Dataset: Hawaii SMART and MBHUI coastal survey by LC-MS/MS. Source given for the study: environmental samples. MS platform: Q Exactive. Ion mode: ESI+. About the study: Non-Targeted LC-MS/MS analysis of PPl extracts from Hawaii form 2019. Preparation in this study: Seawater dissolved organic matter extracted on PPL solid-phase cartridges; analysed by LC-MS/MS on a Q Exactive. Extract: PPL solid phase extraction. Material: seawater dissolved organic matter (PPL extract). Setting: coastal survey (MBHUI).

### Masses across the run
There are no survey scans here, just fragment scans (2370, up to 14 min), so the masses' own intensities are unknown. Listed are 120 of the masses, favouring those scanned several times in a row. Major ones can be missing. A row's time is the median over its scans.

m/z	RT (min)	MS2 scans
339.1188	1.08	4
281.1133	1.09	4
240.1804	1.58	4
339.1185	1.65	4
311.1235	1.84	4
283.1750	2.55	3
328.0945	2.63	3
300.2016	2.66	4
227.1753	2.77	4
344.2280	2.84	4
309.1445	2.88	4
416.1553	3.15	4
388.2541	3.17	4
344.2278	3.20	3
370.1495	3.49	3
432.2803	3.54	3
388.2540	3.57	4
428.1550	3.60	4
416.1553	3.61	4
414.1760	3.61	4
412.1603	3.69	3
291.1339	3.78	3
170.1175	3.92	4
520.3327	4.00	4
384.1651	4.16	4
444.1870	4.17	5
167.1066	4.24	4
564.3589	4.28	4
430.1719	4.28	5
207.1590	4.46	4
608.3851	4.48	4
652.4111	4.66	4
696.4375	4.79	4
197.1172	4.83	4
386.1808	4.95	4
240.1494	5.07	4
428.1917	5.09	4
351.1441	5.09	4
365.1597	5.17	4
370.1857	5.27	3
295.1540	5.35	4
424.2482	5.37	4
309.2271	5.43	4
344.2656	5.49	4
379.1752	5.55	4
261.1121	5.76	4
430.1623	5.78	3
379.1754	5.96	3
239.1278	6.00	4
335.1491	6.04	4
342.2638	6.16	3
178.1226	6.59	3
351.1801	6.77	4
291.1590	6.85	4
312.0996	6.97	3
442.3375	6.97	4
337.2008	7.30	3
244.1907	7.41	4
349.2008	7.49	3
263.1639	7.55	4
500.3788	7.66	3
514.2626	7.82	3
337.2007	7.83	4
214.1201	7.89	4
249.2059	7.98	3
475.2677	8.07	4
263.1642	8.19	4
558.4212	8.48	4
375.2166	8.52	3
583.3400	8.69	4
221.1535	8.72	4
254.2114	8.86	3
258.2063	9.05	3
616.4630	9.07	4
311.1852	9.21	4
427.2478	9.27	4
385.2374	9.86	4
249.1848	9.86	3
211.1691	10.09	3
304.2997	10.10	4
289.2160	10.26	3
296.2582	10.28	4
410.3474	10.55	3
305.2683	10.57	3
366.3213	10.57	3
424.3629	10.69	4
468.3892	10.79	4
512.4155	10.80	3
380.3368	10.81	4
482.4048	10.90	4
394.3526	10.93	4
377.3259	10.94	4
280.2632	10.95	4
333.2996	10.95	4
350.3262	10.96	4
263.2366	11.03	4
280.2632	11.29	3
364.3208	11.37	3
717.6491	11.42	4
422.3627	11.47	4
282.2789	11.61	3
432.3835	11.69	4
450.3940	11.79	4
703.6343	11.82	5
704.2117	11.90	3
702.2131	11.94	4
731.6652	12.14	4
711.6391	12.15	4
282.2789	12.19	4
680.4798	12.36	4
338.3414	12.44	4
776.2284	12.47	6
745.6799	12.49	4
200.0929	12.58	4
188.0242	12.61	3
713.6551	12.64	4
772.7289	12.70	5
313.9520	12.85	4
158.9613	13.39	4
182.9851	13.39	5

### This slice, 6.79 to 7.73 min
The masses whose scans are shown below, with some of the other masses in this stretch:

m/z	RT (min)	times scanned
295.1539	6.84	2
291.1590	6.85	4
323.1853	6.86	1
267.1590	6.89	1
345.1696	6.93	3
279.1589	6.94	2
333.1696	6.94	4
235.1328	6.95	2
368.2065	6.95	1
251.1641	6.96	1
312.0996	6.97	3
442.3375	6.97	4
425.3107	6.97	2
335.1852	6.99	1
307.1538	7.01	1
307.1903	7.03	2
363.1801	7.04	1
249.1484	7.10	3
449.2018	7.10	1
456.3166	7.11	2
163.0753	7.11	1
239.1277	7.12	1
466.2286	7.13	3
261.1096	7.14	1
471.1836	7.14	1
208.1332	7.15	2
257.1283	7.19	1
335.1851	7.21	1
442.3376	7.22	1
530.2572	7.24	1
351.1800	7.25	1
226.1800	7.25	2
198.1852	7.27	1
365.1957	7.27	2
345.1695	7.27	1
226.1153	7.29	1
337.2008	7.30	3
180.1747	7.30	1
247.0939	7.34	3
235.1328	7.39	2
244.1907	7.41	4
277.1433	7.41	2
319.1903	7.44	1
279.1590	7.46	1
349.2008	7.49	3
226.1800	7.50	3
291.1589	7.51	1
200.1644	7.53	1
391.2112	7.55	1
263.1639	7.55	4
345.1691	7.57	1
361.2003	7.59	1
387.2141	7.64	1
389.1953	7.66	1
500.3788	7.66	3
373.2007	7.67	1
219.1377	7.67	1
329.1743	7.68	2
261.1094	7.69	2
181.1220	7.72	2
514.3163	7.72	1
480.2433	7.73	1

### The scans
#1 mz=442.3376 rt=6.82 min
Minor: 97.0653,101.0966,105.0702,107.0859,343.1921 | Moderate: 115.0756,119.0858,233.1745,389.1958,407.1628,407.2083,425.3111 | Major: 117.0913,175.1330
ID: Likely PPG (7), CC(O)COC(C)COC(C)COC(C)COC(C)COC(C)COC(C)CO (C21H44O8, [M+NH4]+). (p = 0.71). Class: Organooxygen compounds.
Fragment ions:
- 97.0653: C6H9O+
- 101.0966: C6H13O+
- 105.0702: C8H9+
- 107.0859: C8H11+
- 115.0756: C6H11O2+
- 117.0913: C6H13O2+
- 119.0858: C9H11+
- 175.1330: C9H19O3+
- 233.1745: C12H25O4+
- 425.3111: C21H45O8+ (NH3 lost)
Possible structures for C21H44O8 [M+NH4]+ (probability):
- PPG (7), CC(O)COC(C)COC(C)COC(C)COC(C)COC(C)COC(C)CO: 0.71
- CC(O)COCC(C)OCC(C)OCC(C)OCC(C)OCC(C)OCC(C)O: 0.04
- none of these: 0.25

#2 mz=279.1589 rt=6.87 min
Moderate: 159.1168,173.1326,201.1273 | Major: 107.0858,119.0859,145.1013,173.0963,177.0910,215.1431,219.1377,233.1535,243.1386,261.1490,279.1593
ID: C16H23O4+; most likely C16H22O4 as [M+H]+. No structure assigned. (p = 0.89).
Fragment ions:
- 107.0858: C8H11+
- 119.0859: C9H11+
- 159.1168: C12H15+
- 173.0963: C12H13O+
- 173.1326: C13H17+
- 177.0910: C11H13O2+
- 201.1273: C14H17O+ (C2H6O3 lost)
- 215.1431: C15H19O+ (CH2O2 + H2O lost)
- 219.1377: C14H19O2+ (C2H4O2 lost)
- 233.1535: C15H21O2+ (CH2O2 lost)
- 243.1386: C16H19O2+ (2 H2O lost)
- 261.1490: C16H21O3+ (H2O lost)
- 279.1593: precursor

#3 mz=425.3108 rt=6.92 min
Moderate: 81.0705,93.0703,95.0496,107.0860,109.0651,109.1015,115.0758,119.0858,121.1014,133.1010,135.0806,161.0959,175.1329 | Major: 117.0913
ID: Elutes with scan 1, and together they fit one molecule, C21H44O8, as [M+NH4]+ there and [M+H]+ here. Likely PPG (7), CC(O)COC(C)COC(C)COC(C)COC(C)COC(C)COC(C)CO or a close isomer (C21H44O8, [M+H]+). (p = 0.78). Class: Organooxygen compounds.
Fragment ions:
- 81.0705: C6H9+
- 93.0703: C7H9+
- 95.0496: C6H7O+
- 107.0860: C8H11+
- 109.0651: C7H9O+
- 109.1015: C8H13+
- 115.0758: C6H11O2+
- 117.0913: C6H13O2+
- 119.0858: C9H11+
- 135.0806: C9H11O+
- 161.0959: C11H13O+
- 175.1329: C9H19O3+
Possible structures for C21H44O8 [M+H]+ (probability):
- PPG (7), CC(O)COC(C)COC(C)COC(C)COC(C)COC(C)COC(C)CO: 0.28
- CC(O)COCC(C)OCC(C)OCC(C)OCC(C)OCC(C)OCC(C)O: 0.05
- OCCCOCCCOCCCOCCCOCCCOCCCOCCCO: 0.04
- none of these: 0.63

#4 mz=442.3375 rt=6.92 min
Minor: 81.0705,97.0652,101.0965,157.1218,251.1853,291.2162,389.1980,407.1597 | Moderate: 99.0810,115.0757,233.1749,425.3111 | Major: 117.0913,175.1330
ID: Likely PPG (7), CC(O)COC(C)COC(C)COC(C)COC(C)COC(C)COC(C)CO (C21H44O8, [M+NH4]+). (p = 0.76). Class: Organooxygen compounds.
Fragment ions:
- 99.0810: C6H11O+
- 115.0757: C6H11O2+
- 117.0913: C6H13O2+
- 175.1330: C9H19O3+
- 233.1749: C12H25O4+
- 425.3111: C21H45O8+ (NH3 lost)
Possible structures for C21H44O8 [M+NH4]+ (probability):
- PPG (7), CC(O)COC(C)COC(C)COC(C)COC(C)COC(C)COC(C)CO: 0.76
- CC(O)COCC(C)OCC(C)OCC(C)OCC(C)OCC(C)OCC(C)O: 0.04
- none of these: 0.20

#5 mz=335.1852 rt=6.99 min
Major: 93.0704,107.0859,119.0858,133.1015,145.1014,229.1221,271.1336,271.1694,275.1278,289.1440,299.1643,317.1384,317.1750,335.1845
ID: Composition C19H27O5+; not identified further. (p = 1.00).
Fragment ions:
- 93.0704: C7H9+
- 107.0859: C8H11+
- 119.0858: C9H11+
- 229.1221: C15H17O2+
- 271.1336: C17H19O3+
- 271.1694: C18H23O2+ (CH2O2 + H2O lost)
- 275.1278: C16H19O4+ (C3H8O lost)
- 289.1440: C17H21O4+ (C2H6O lost)
- 299.1643: C19H23O3+ (2 H2O lost)
- 317.1750: C19H25O4+ (H2O lost)
- 335.1845: precursor

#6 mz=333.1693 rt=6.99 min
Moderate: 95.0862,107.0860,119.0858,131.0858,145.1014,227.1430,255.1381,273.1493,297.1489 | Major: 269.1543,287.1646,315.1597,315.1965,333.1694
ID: Composition C19H25O5+; not identified further. (p = 1.00).
Fragment ions:
- 95.0862: C7H11+
- 107.0860: C8H11+
- 119.0858: C9H11+
- 131.0858: C10H11+
- 227.1430: C16H19O+
- 255.1381: C17H19O2+ (C2H6O3 lost)
- 269.1543: C18H21O2+ (CH2O2 + H2O lost)
- 273.1493: C17H21O3+ (C2H4O2 lost)
- 287.1646: C18H23O3+ (CH2O2 lost)
- 297.1489: C19H21O3+ (2 H2O lost)
- 315.1597: C19H23O4+ (H2O lost)
- 333.1694: precursor

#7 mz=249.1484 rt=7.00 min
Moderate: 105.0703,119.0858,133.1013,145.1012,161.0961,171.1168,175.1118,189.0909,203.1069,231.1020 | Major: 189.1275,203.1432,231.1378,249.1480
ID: C15H21O3+; most likely C15H20O3 as [M+H]+. No structure assigned. (p = 0.81). Class: Prenol lipids.
Fragment ions:
- 105.0703: C8H9+
- 119.0858: C9H11+
- 161.0961: C11H13O+ (C4H8O2 lost)
- 171.1168: C13H15+ (C2H6O3 lost)
- 175.1118: C12H15O+ (C3H6O2 lost)
- 189.0909: C12H13O2+ (C3H8O lost)
- 189.1275: C13H17O+ (C2H4O2 lost)
- 203.1069: C13H15O2+ (C2H6O lost)
- 203.1432: C14H19O+ (CH2O2 lost)
- 231.1378: C15H19O2+ (H2O lost)
- 249.1480: precursor

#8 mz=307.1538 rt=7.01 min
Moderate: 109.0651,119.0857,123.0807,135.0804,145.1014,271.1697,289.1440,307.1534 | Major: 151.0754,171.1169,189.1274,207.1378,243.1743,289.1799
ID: C17H23O5+; most likely C17H22O5 as [M+H]+. No structure assigned. (p = 0.77).
Fragment ions:
- 109.0651: C7H9O+
- 119.0857: C9H11+
- 123.0807: C8H11O+
- 135.0804: C9H11O+
- 151.0754: C9H11O2+
- 171.1169: C13H15+
- 189.1274: C13H17O+
- 207.1378: C13H19O2+
- 289.1440: C17H21O4+ (H2O lost)
- 307.1534: precursor
Possible structures for C17H22O5 [M+H]+ (probability):
- Tenulin, CC1CC2OC(=O)C3(C)C2C(OC3(C)O)C2(C)C(=O)C=CC12: 0.09
- Arnicolide A, CC(=O)OC1C2C(CC(C)C3C=CC(=O)C31C)OC(=O)C2C: 0.04
- none of these: 0.87

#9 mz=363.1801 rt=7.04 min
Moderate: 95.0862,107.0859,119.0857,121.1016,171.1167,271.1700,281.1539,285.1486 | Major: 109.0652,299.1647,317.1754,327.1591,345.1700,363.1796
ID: C20H27O6+; most likely C20H26O6 as [M+H]+. No structure assigned. (p = 0.92).
Fragment ions:
- 95.0862: C7H11+
- 107.0859: C8H11+
- 109.0652: C7H9O+
- 119.0857: C9H11+
- 171.1167: C13H15+
- 271.1700: C18H23O2+ (C2H4O4 lost)
- 281.1539: C19H21O2+
- 285.1486: C18H21O3+ (C2H6O3 lost)
- 299.1647: C19H23O3+ (CH2O2 + H2O lost)
- 317.1754: C19H25O4+ (CH2O2 lost)
- 327.1591: C20H23O4+ (2 H2O lost)
- 345.1700: C20H25O5+ (H2O lost)
- 363.1796: precursor

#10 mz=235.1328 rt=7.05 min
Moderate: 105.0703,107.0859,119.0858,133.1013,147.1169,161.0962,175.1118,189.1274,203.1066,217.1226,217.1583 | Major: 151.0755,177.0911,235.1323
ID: C14H19O3+; most likely C14H18O3 as [M+H]+. No structure assigned. (p = 0.75).
Fragment ions:
- 105.0703: C8H9+
- 107.0859: C8H11+
- 119.0858: C9H11+
- 147.1169: C11H15+ (C3H4O3 lost)
- 151.0755: C9H11O2+ (C5H8O lost)
- 161.0962: C11H13O+ (C3H6O2 lost)
- 175.1118: C12H15O+ (C2H4O2 lost)
- 177.0911: C11H13O2+ (C3H6O lost)
- 189.1274: C13H17O+ (CH2O2 lost)
- 203.1066: C13H15O2+ (CH4O lost)
- 217.1226: C14H17O2+ (H2O lost)
- 235.1323: precursor

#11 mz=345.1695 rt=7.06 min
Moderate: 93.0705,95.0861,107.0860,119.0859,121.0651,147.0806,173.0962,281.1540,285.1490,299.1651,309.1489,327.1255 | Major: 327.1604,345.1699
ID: Composition C20H25O5+; not identified further. (p = 1.00).
Fragment ions:
- 93.0705: C7H9+
- 95.0861: C7H11+
- 107.0860: C8H11+
- 119.0859: C9H11+
- 121.0651: C8H9O+
- 147.0806: C10H11O+
- 173.0962: C12H13O+
- 281.1540: C19H21O2+ (CH2O2 + H2O lost)
- 285.1490: C18H21O3+ (C2H4O2 lost)
- 299.1651: C19H23O3+ (CH2O2 lost)
- 309.1489: C20H21O3+ (2 H2O lost)
- 327.1604: C20H23O4+ (H2O lost)
- 345.1699: precursor

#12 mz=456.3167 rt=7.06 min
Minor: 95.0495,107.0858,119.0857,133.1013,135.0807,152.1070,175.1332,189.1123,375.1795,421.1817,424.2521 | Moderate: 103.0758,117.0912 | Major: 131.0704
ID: C21H46NO9+; most likely C21H42O9 as [M+NH4]+. No structure assigned. (p = 0.94). Class: Organooxygen compounds.
Fragment ions:
- 103.0758: C5H11O2+
- 117.0912: C6H13O2+
- 131.0704: C6H11O3+
- 189.1123: C9H17O4+
Possible structures for C21H42O9 [M+NH4]+ (probability):
- CC(O)COC(C)COC(C)COC(C)COC(C)COC(C)COC(C)C(=O)O (in silico): 0.19
- CC(O)COC(C)COC(C)COC(C)COC(C)COC(C)COCCC(=O)O: 0.08
- none of these: 0.73

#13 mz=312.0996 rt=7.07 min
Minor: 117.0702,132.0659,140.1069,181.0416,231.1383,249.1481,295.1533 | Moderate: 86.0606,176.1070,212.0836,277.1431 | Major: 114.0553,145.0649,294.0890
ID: C15H19ClNO4+; most likely C15H18ClNO4 as [M+H]+. No structure assigned. (p = 0.97).
Fragment ions:
- 86.0606: C4H8NO+
- 114.0553: C5H8NO2+
- 145.0649: C10H9O+
- 176.1070: C11H14NO+
- 212.0836: C11H15ClNO+
- 294.0890: C15H17ClNO3+ (H2O lost)

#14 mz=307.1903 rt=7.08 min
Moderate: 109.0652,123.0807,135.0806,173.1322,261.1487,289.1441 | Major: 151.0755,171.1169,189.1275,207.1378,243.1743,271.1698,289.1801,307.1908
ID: Composition C18H27O4+; not identified further. (p = 1.00).
Fragment ions:
- 109.0652: C7H9O+
- 123.0807: C8H11O+
- 135.0806: C9H11O+
- 151.0755: C9H11O2+
- 171.1169: C13H15+
- 173.1322: C13H17+
- 189.1275: C13H17O+
- 207.1378: C13H19O2+
- 243.1743: C17H23O+ (CH2O2 + H2O lost)
- 261.1487: C16H21O3+ (C2H6O lost)
- 271.1698: C18H23O2+ (2 H2O lost)
- 289.1801: C18H25O3+ (H2O lost)
- 307.1908: precursor

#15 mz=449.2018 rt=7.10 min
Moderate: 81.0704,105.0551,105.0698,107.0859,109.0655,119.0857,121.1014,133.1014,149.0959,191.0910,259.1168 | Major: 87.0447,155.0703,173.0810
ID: Tentatively CC(O)CC(=O)OC(C)CC(=O)OC(C)CC(=O)OC(C)CC(=O)OC(C)CC(=O)O or a related isomer (C20H32O11, [M+H]+). (p = 0.51). Class: Carboxylic acids and derivatives.
Fragment ions:
- 81.0704: C6H9+
- 87.0447: C4H7O2+
- 105.0551: C4H9O3+
- 105.0698: C8H9+
- 107.0859: C8H11+
- 109.0655: C7H9O+
- 119.0857: C9H11+
- 149.0959: C10H13O+
- 155.0703: C8H11O3+
- 173.0810: C8H13O4+
- 191.0910: C8H15O5+
Possible structures for C20H32O11 [M+H]+ (probability):
- CC(O)CC(=O)OC(C)CC(=O)OC(C)CC(=O)OC(C)CC(=O)OC(C)CC(=O)O: 0.31
- none of these: 0.69

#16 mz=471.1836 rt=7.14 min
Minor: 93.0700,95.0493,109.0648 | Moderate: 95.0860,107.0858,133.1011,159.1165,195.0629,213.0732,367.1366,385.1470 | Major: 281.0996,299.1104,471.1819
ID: Comes out with scan 15, and the two masses fit one molecule, C20H32O11, as [M+H]+ there and [M+Na]+ here. Likely CC(O)CC(=O)OC(C)CC(=O)OC(C)CC(=O)OC(C)CC(=O)OC(C)CC(=O)O (C20H32O11, [M+Na]+). (p = 0.72). Class: Carboxylic acids and derivatives.
Fragment ions:
- 93.0700: C7H9+
- 95.0493: C6H7O+
- 95.0860: C7H11+
- 107.0858: C8H11+
- 109.0648: C7H9O+
- 159.1165: C12H15+
- 195.0629: C8H12NaO4+
- 213.0732: C8H14NaO5+
- 281.0996: C12H18NaO6+
- 299.1104: C12H20NaO7+
- 367.1366: C16H24NaO8+
- 385.1470: C16H26NaO9+ (C4H6O2 lost)
- 471.1819: precursor
Possible structures for C20H32O11 [M+Na]+ (probability):
- CC(O)CC(=O)OC(C)CC(=O)OC(C)CC(=O)OC(C)CC(=O)OC(C)CC(=O)O: 0.72
- none of these: 0.28

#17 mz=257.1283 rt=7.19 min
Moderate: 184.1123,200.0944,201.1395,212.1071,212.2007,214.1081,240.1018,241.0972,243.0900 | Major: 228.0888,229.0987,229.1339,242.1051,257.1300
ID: Composition C15H17N2O2+; not identified further. (p = 1.00).
Fragment ions:
- 184.1123: C13H14N+ (C2H3NO2 lost)
- 200.0944: C12H12N2O+•
- 201.1395: C13H17N2+ (C2O2 lost)
- 212.1071: C14H14NO+ (CH3NO lost)
- 229.1339: C14H17N2O+ (CO lost)
- 240.1018: C15H14NO2+ (NH3 lost)
- 241.0972: C14H13N2O2+ (CH4 lost)
- 242.1051: C14H14N2O2+•
- 257.1300: precursor

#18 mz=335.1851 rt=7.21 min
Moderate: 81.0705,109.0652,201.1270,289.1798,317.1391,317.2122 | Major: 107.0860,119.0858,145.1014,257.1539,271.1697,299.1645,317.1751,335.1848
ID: Composition C19H27O5+; not identified further. (p = 1.00).
Fragment ions:
- 81.0705: C6H9+
- 107.0860: C8H11+
- 109.0652: C7H9O+
- 119.0858: C9H11+
- 201.1270: C14H17O+
- 257.1539: C17H21O2+ (C2H6O3 lost)
- 271.1697: C18H23O2+ (CH2O2 + H2O lost)
- 289.1798: C18H25O3+ (CH2O2 lost)
- 299.1645: C19H23O3+ (2 H2O lost)
- 317.1751: C19H25O4+ (H2O lost)
- 335.1848: precursor

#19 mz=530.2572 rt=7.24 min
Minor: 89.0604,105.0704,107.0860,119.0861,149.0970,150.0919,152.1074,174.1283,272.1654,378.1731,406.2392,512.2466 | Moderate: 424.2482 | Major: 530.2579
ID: Formula only (level 4): ion C29H40NO6S+; adduct uncertain.
Fragment ions:
- 105.0704: C8H9+
- 107.0860: C8H11+
- 119.0861: C9H11+
- 149.0970: C10H13O+
- 150.0919: C9H12NO+
- 152.1074: C9H14NO+
- 174.1283: C12H16N+
- 272.1654: C17H22NO2+
- 378.1731: C20H28NO4S+
- 406.2392: C26H32NO3+
- 424.2482: C26H34NO4+
- 512.2466: C29H38NO5S+ (H2O lost)
- 530.2579: precursor

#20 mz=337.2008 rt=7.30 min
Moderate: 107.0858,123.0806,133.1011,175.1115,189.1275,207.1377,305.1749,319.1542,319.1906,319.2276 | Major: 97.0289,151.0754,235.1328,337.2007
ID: Composition C19H29O5+; not identified further. (p = 1.00).
Fragment ions:
- 97.0289: C5H5O2+
- 107.0858: C8H11+
- 123.0806: C8H11O+
- 151.0754: C9H11O2+
- 175.1115: C12H15O+
- 189.1275: C13H17O+
- 207.1377: C13H19O2+
- 235.1328: C14H19O3+
- 305.1749: C18H25O4+ (CH4O lost)
- 319.1906: C19H27O4+ (H2O lost)
- 337.2007: precursor

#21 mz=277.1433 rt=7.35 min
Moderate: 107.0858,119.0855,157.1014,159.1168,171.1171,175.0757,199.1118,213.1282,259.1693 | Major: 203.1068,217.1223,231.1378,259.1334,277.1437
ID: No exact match. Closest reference: Burrodin, C=C1C(=O)OC2CC(C)C3C(O)CC(=O)C3(C)CC12 ([M+H]+ 265.1434), shifted by +12.0000 (+C). So [M+H]+ of C16H20O4. The link is tentative.
Fragment ions:
- 107.0858: C8H11+
- 119.0855: C9H11+
- 157.1014: C12H13+
- 159.1168: C12H15+
- 171.1171: C13H15+
- 199.1118: C14H15O+ (C2H6O3 lost)
- 203.1068: C13H15O2+ (C3H6O2 lost)
- 213.1282: C15H17O+ (CH2O2 + H2O lost)
- 217.1223: C14H17O2+ (C2H4O2 lost)
- 231.1378: C15H19O2+ (CH2O2 lost)
- 259.1334: C16H19O3+ (H2O lost)
- 277.1437: precursor

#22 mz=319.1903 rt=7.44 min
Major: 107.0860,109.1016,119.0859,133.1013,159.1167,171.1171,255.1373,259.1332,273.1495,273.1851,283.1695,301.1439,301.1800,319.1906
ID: Composition C19H27O4+; not identified further. (p = 1.00).
Fragment ions:
- 107.0860: C8H11+
- 109.1016: C8H13+
- 119.0859: C9H11+
- 159.1167: C12H15+
- 171.1171: C13H15+
- 259.1332: C16H19O3+ (C3H8O lost)
- 273.1495: C17H21O3+ (C2H6O lost)
- 273.1851: C18H25O2+ (CH2O2 lost)
- 283.1695: C19H23O2+ (2 H2O lost)
- 301.1800: C19H25O3+ (H2O lost)
- 319.1906: precursor

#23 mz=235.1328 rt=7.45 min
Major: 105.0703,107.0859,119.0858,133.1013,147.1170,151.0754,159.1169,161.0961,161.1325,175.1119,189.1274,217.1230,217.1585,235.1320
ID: Composition C14H19O3+; not identified further. (p = 1.00).
Fragment ions:
- 105.0703: C8H9+
- 107.0859: C8H11+
- 119.0858: C9H11+
- 147.1170: C11H15+ (C3H4O3 lost)
- 151.0754: C9H11O2+ (C5H8O lost)
- 159.1169: C12H15+ (C2H4O3 lost)
- 161.0961: C11H13O+ (C3H6O2 lost)
- 161.1325: C12H17+ (C2H2O3 lost)
- 175.1119: C12H15O+ (C2H4O2 lost)
- 189.1274: C13H17O+ (CH2O2 lost)
- 217.1230: C14H17O2+ (H2O lost)
- 235.1320: precursor

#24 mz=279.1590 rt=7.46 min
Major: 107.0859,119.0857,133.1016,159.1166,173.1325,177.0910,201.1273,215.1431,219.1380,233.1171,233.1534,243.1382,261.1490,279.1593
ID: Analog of parthenolide (C=C1C(=O)OC2C1CCC(C)=CCCC1(C)OC21); mass difference +30.0106, +CH2O. Likely C16H22O4, observed as [M+H]+. Treat the relationship as a lead only.
Fragment ions:
- 107.0859: C8H11+
- 119.0857: C9H11+
- 159.1166: C12H15+
- 177.0910: C11H13O2+
- 201.1273: C14H17O+ (C2H6O3 lost)
- 215.1431: C15H19O+ (CH2O2 + H2O lost)
- 219.1380: C14H19O2+ (C2H4O2 lost)
- 233.1171: C14H17O3+ (C2H6O lost)
- 233.1534: C15H21O2+ (CH2O2 lost)
- 243.1382: C16H19O2+ (2 H2O lost)
- 261.1490: C16H21O3+ (H2O lost)
- 279.1593: precursor

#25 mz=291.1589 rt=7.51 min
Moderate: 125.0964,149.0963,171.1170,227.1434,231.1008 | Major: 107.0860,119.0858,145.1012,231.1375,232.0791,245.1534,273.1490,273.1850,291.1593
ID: Composition C17H23O4+; not identified further. (p = 0.99).
Fragment ions:
- 107.0860: C8H11+
- 119.0858: C9H11+
- 125.0964: C8H13O+
- 149.0963: C10H13O+
- 171.1170: C13H15+
- 227.1434: C16H19O+ (CH2O2 + H2O lost)
- 231.1375: C15H19O2+ (C2H4O2 lost)
- 245.1534: C16H21O2+ (CH2O2 lost)
- 273.1490: C17H21O3+ (H2O lost)
- 291.1593: precursor

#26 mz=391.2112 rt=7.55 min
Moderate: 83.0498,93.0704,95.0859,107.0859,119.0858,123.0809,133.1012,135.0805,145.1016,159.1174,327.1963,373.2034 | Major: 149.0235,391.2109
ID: Composition C22H31O6+; not identified further. (p = 0.99).
Fragment ions:
- 83.0498: C5H7O+
- 93.0704: C7H9+
- 95.0859: C7H11+
- 107.0859: C8H11+
- 119.0858: C9H11+
- 123.0809: C8H11O+
- 135.0805: C9H11O+
- 149.0235: C8H5O3+
- 159.1174: C12H15+
- 327.1963: C21H27O3+ (CH2O2 + H2O lost)
- 391.2109: precursor

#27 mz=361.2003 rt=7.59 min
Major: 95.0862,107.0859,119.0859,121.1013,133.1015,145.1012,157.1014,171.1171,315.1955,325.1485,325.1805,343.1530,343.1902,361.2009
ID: Composition C21H29O5+; not identified further. (p = 1.00).
Fragment ions:
- 95.0862: C7H11+
- 107.0859: C8H11+
- 119.0859: C9H11+
- 157.1014: C12H13+
- 171.1171: C13H15+
- 315.1955: C20H27O3+ (CH2O2 lost)
- 325.1805: C21H25O3+ (2 H2O lost)
- 343.1902: C21H27O4+ (H2O lost)
- 361.2009: precursor

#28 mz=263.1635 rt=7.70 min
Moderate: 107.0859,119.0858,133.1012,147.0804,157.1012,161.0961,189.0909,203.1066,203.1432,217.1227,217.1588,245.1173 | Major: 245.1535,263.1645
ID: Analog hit: Damsin | C=C1C(=O)OC2C1CCC(C)C1CCC(=O)C12C | [M+H]+ | delta +14.0157 | +CH2. So [M+H]+ of C16H22O3. The scaffold is a hypothesis.
Fragment ions:
- 107.0859: C8H11+
- 119.0858: C9H11+
- 147.0804: C10H11O+
- 157.1012: C12H13+
- 161.0961: C11H13O+
- 189.0909: C12H13O2+ (C4H10O lost)
- 203.1066: C13H15O2+ (C3H8O lost)
- 203.1432: C14H19O+ (C2H4O2 lost)
- 217.1588: C15H21O+ (CH2O2 lost)
- 245.1535: C16H21O2+ (H2O lost)
- 263.1645: precursor

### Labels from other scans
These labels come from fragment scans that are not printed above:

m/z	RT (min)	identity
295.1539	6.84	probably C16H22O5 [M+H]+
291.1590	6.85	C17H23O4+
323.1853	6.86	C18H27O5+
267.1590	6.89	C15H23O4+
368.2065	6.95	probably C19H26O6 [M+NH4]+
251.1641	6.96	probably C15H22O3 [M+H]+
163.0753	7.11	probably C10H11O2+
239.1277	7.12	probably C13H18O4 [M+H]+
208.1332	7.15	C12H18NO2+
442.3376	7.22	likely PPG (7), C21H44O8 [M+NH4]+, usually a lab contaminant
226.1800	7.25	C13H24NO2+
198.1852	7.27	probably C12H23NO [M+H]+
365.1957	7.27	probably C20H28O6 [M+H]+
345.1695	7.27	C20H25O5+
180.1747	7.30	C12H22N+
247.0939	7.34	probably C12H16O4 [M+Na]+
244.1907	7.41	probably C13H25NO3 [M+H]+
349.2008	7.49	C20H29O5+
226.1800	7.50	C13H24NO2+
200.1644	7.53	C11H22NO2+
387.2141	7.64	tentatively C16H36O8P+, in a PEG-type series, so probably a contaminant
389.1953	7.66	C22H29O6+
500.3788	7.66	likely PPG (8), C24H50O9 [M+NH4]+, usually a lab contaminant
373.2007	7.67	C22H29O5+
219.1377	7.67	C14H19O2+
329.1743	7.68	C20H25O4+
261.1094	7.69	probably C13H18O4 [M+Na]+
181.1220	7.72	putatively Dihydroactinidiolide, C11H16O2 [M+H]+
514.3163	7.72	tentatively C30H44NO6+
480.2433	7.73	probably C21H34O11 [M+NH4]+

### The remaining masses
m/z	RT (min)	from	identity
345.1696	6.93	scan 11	C20H25O5+
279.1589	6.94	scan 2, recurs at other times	probably C16H22O4 [M+H]+ (perhaps background, or a peak's tail)
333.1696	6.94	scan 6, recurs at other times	C19H25O5+ (perhaps background, or a peak's tail)
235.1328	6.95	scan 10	probably C14H18O3 [M+H]+
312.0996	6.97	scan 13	probably C15H18ClNO4 [M+H]+
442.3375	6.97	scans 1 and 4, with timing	probably [M+NH4]+ of the molecule that gives 425.3107 (likely PPG (7) or an isomer), usually a lab contaminant
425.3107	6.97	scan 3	likely PPG (7) or an isomer, C21H44O8 [M+H]+, usually a lab contaminant
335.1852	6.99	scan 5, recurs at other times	C19H27O5+ (perhaps background, or a peak's tail)
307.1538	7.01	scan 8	probably C17H22O5 [M+H]+
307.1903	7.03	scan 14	C18H27O4+
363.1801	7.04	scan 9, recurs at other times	probably C20H26O6 [M+H]+ (perhaps background, or a peak's tail)
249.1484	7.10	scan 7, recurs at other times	probably C15H20O3 [M+H]+ (perhaps background, or a peak's tail)
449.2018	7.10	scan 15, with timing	probably [M+H]+ of the molecule that gives 471.1836 (C20H32O11)
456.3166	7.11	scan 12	probably C21H42O9 [M+NH4]+
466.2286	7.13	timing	probably [M+NH4]+ of the molecule that gives 471.1836 (C20H32O11)
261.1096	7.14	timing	probably [M+Na]+ of the molecule that gives 239.1277 (C13H18O4)
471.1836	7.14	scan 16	likely CC(O)CC(=O)OC(C)CC(=O)OC(C)CC(=O)OC(C)CC(=O)OC(C)CC(=O)O, C20H32O11 [M+Na]+
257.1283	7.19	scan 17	C15H17N2O2+
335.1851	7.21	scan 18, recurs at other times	C19H27O5+ (perhaps background, or a peak's tail)
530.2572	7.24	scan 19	C29H40NO6S+
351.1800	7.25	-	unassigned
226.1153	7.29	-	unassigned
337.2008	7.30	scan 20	C19H29O5+
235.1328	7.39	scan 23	C14H19O3+
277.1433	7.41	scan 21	probably C16H20O4 [M+H]+
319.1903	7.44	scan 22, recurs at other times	C19H27O4+ (perhaps background, or a peak's tail)
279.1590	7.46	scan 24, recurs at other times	probably C16H22O4 [M+H]+ (perhaps background, or a peak's tail)
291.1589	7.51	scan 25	C17H23O4+
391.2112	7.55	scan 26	C22H31O6+
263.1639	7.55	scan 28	probably C16H22O3 [M+H]+
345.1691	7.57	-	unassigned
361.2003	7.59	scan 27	C21H29O5+

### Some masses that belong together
- At 6.97 min, 2 masses probably come from one molecule, likely PPG (7) or an isomer (C21H44O8), usually a lab contaminant: 425.3107 [M+H]+ and 442.3375 [M+NH4]+.
- At 7.12 min, 2 masses probably come from one molecule, C13H18O4: 239.1277 [M+H]+ and 261.1096 [M+Na]+.
- At 7.14 min, 3 masses probably come from one molecule, likely CC(O)CC(=O)OC(C)CC(=O)OC(C)CC(=O)OC(C)CC(=O)OC(C)CC(=O)O (C20H32O11): 471.1836 [M+Na]+, 449.2018 [M+H]+ and 466.2286 [M+NH4]+.